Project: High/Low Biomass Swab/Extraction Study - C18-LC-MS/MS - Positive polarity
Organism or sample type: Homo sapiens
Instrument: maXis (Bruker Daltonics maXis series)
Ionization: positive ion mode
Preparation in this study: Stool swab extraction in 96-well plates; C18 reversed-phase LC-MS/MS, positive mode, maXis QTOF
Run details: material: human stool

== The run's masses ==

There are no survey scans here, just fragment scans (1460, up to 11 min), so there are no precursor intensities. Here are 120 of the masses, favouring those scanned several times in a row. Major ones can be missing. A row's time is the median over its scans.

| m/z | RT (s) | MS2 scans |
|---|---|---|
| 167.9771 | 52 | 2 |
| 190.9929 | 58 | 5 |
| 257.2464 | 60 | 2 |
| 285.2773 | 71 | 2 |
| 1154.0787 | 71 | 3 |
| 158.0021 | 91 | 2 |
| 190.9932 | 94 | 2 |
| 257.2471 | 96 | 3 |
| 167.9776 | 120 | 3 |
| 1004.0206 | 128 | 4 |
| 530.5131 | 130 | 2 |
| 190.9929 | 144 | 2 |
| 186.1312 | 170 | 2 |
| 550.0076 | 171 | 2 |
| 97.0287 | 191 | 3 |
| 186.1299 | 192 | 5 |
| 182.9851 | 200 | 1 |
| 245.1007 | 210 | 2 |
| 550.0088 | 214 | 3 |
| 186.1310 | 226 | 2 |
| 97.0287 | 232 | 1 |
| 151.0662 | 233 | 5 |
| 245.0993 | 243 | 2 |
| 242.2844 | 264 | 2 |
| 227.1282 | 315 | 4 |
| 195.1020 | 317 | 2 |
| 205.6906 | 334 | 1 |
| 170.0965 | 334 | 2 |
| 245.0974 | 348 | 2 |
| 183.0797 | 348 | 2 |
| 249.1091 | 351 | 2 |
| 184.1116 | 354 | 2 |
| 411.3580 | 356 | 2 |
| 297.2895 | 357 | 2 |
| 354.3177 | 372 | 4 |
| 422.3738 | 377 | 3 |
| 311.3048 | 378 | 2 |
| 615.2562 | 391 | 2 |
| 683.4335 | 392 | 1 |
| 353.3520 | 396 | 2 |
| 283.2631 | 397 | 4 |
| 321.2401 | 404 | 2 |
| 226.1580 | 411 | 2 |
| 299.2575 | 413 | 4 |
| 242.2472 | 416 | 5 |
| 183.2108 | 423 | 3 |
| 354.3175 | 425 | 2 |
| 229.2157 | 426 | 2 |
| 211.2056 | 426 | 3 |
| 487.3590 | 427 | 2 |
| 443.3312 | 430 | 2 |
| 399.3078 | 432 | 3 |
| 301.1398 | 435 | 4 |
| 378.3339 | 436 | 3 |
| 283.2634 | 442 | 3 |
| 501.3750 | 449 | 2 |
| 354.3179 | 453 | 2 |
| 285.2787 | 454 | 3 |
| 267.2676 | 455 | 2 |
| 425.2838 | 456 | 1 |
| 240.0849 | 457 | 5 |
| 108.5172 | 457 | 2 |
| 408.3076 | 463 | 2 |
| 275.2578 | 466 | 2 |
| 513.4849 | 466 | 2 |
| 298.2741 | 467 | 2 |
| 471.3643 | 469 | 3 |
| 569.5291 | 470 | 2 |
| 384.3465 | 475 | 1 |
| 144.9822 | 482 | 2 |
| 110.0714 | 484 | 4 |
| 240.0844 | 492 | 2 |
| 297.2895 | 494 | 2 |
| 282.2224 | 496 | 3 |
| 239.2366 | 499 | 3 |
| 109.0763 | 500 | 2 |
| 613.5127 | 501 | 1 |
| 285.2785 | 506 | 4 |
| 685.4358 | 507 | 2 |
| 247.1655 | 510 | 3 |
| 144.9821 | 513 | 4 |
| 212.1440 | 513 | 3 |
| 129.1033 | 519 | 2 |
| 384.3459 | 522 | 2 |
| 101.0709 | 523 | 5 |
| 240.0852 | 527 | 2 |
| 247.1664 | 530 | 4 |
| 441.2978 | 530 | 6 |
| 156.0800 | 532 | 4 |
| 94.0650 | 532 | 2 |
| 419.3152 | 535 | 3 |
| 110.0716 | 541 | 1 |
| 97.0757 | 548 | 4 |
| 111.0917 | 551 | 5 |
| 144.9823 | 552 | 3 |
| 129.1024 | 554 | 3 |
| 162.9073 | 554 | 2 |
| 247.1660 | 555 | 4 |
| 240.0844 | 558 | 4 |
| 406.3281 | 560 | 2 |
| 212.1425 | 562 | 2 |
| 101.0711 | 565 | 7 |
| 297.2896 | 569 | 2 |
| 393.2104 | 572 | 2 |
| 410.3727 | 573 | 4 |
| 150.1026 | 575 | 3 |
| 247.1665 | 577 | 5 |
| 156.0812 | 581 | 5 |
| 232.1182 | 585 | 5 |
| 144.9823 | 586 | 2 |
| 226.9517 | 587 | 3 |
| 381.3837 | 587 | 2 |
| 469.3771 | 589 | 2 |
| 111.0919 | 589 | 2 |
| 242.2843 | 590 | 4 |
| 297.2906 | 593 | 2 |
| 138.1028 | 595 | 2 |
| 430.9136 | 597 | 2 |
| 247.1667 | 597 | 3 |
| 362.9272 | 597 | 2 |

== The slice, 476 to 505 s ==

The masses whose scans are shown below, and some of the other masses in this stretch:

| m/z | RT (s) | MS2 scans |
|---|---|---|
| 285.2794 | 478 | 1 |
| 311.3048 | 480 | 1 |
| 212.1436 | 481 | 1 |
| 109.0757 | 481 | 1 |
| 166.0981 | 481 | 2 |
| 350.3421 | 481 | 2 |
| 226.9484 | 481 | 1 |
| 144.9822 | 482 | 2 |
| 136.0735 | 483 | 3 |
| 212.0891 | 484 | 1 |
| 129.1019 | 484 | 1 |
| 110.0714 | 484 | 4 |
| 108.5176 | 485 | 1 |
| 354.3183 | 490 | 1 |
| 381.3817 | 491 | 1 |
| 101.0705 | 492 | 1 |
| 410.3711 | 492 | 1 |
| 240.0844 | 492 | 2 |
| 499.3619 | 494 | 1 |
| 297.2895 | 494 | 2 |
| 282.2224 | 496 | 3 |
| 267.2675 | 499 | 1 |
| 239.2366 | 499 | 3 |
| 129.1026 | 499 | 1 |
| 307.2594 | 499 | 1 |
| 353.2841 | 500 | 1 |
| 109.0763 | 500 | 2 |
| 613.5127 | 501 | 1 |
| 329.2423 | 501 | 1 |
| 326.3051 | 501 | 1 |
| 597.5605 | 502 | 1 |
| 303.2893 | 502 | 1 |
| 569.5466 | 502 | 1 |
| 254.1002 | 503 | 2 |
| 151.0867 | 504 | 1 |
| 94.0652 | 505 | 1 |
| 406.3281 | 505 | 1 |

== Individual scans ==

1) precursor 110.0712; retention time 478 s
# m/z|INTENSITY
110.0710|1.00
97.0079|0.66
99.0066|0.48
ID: Best ion formula, uncertain: C5H8N3+. This scan alone may not settle the call.

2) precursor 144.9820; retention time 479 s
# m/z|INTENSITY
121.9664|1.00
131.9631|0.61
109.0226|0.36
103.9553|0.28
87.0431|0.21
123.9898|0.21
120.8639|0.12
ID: Probably not a sample metabolite as such: iron adduct ion, FeC3H7NO2+.

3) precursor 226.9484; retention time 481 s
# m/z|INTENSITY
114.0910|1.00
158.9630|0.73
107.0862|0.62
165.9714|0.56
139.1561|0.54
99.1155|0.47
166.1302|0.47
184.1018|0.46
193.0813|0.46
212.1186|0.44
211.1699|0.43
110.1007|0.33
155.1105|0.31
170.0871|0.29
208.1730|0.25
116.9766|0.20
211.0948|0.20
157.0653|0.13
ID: Unassigned.

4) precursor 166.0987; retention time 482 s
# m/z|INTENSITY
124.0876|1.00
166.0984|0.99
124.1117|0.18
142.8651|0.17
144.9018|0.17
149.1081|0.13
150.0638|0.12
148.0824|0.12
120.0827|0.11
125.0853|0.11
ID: The ion is C8H12N3O+. This scan alone may not settle the call.

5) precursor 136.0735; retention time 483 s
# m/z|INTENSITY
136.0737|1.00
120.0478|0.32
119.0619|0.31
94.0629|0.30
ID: Best ion formula, uncertain: C6H11NNaO+. This scan alone may not settle the call.

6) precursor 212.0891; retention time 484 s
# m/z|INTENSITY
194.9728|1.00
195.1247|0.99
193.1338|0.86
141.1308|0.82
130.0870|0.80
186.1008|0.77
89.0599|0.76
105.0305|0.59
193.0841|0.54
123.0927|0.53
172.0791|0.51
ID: Best ion formula, uncertain: C8H15NNaO4+. Another ion of the same compound would help confirm this.

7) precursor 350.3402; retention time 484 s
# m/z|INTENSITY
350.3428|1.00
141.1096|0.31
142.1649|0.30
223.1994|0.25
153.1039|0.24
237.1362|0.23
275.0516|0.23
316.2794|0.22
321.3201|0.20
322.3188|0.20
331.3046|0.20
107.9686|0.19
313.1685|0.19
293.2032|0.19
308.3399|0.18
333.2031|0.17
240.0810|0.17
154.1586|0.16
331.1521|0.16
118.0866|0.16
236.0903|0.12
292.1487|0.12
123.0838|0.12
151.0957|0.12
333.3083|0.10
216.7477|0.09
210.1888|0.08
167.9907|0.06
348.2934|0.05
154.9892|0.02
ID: Low-mass fragments fit 154.1586 C10H20N+, 118.0866 C5H12NO2+.

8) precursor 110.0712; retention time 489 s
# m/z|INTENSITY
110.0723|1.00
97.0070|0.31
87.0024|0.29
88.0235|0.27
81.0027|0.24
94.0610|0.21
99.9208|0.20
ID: Best ion formula, uncertain: C5H8N3+. This scan alone may not settle the call. Some main peaks are unassigned, so the spectrum may be mixed.

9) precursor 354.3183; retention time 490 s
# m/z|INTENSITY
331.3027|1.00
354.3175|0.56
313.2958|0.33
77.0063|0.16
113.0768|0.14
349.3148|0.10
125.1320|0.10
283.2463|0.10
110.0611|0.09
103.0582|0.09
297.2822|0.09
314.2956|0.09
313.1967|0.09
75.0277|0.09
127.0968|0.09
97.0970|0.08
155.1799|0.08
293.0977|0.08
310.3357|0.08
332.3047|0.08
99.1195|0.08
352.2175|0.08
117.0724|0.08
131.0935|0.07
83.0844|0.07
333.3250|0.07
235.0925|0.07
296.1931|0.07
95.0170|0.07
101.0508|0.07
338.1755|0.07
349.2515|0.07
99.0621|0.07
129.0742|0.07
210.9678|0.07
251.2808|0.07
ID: Low-mass fragments fit 155.1799 C11H23+, 125.1320 C9H17+, 83.0844 C6H11+.

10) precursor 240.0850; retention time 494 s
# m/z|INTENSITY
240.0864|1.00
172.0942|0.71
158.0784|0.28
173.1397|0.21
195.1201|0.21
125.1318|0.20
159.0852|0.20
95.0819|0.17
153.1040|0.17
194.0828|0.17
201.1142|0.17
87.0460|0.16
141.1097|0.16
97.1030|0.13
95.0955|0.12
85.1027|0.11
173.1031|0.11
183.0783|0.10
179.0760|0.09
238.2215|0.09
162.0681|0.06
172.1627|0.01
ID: Best ion formula, uncertain: C9H15NNaO5+. Another ion of the same compound would help confirm this.

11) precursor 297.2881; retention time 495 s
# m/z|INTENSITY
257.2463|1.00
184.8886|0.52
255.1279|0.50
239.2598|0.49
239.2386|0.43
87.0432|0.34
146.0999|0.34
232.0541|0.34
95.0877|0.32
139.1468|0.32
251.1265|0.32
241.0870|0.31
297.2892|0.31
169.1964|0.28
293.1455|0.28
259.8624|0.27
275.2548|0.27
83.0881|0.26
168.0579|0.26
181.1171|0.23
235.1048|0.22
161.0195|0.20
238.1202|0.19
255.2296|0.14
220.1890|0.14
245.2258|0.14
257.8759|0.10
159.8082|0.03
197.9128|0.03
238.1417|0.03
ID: Low-mass fragments fit 139.1468 C10H19+, 87.0432 C4H7O2+.

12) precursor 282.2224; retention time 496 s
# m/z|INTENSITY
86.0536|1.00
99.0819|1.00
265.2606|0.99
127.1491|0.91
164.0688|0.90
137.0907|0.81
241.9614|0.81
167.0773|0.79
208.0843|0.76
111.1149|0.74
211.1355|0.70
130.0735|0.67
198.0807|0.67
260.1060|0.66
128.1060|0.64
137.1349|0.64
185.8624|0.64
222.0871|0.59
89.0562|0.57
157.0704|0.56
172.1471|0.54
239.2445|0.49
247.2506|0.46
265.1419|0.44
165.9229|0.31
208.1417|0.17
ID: Low-mass fragments fit 127.1491 C9H19+.

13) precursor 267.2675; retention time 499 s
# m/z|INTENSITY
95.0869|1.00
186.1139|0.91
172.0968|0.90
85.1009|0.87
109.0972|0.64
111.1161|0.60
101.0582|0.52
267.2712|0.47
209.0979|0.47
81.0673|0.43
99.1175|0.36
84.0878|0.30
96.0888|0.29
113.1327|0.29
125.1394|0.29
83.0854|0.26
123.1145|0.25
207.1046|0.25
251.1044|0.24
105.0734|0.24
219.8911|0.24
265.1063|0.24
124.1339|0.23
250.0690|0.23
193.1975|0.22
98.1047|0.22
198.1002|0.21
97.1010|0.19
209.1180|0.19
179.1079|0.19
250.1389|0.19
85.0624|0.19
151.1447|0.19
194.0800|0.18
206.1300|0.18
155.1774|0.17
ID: Best ion formula, uncertain: C18H35O+. Some main peaks are unassigned, so the spectrum may be mixed.

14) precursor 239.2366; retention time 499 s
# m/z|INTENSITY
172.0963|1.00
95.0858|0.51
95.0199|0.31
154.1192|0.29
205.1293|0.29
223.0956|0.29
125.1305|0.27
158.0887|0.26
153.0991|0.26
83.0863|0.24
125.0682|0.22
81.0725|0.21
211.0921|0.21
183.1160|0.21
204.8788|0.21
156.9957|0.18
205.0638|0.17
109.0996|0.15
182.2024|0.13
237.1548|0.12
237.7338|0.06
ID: Best ion formula, uncertain: C16H31O+. This scan alone may not settle the call. Some main peaks are unassigned, so the spectrum may be mixed.

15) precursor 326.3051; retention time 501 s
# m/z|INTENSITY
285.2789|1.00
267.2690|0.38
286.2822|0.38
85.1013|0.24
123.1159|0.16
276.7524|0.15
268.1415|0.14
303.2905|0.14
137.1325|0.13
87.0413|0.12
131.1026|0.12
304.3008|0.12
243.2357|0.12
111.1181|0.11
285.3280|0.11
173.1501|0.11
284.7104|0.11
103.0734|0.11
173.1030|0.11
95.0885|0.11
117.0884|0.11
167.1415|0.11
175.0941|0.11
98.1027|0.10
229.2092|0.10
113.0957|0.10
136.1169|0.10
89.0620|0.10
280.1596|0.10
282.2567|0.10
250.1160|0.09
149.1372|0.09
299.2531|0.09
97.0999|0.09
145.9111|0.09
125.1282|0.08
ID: Best ion formula, uncertain: C20H40NO2+.

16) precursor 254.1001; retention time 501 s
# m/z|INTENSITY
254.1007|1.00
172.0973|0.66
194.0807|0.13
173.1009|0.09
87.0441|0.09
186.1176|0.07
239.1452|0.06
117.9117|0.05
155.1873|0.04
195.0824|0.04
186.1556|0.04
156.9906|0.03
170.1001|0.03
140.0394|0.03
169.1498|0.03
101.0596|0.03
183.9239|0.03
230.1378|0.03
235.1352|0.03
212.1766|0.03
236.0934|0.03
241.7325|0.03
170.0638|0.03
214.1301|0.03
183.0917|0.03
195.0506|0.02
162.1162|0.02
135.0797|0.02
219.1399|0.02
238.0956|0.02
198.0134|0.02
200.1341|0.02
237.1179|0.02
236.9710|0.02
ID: C10H17NNaO5+; most likely C10H17NO5 as [M+Na]+. No structure assigned. Likely class: Carboxylic acids and derivatives. This scan alone may not settle the call.
Structure candidates for C10H17NO5 [M+Na]+, most likely first: 2-[acetyl(2-acetyloxyethyl)amino]ethyl acetate, CC(=O)OCCN(CCOC(C)=O)C(C)=O 0.43; not listed 0.57

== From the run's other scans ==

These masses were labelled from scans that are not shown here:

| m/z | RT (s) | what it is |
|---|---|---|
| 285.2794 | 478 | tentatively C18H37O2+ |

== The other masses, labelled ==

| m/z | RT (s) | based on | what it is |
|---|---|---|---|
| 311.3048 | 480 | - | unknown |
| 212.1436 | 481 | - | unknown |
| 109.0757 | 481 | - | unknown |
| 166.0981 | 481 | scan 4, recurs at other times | probably C8H12N3O+ (perhaps background, or a peak's tail) |
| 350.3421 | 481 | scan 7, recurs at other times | unknown (perhaps background, or a peak's tail) |
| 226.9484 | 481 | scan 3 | unknown |
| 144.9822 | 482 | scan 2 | probably an iron adduct ion |
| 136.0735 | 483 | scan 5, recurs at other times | tentatively C6H11NNaO+ (perhaps background, or a peak's tail) |
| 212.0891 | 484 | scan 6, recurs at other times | tentatively C8H15NNaO4+ (perhaps background, or a peak's tail) |
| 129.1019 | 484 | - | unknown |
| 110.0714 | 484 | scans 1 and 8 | tentatively C5H8N3+ |
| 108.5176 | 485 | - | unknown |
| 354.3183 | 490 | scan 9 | unknown |
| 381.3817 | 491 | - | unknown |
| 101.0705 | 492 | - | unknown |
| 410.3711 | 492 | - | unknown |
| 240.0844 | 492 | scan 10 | tentatively C9H15NNaO5+ |
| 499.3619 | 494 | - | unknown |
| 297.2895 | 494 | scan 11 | unknown |
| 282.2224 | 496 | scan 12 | unknown |
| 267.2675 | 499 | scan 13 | tentatively C18H35O+ (the spectrum may be mixed) |
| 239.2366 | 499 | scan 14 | tentatively C16H31O+ (the spectrum may be mixed) |
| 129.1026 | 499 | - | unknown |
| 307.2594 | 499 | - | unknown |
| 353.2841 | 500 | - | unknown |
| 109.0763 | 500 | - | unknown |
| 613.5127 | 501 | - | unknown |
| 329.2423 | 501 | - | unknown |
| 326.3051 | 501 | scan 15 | tentatively C20H40NO2+ |
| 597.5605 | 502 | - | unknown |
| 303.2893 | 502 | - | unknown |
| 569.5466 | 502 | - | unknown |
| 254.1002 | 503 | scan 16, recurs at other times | probably C10H17NO5 [M+Na]+ (perhaps background, or a peak's tail) |
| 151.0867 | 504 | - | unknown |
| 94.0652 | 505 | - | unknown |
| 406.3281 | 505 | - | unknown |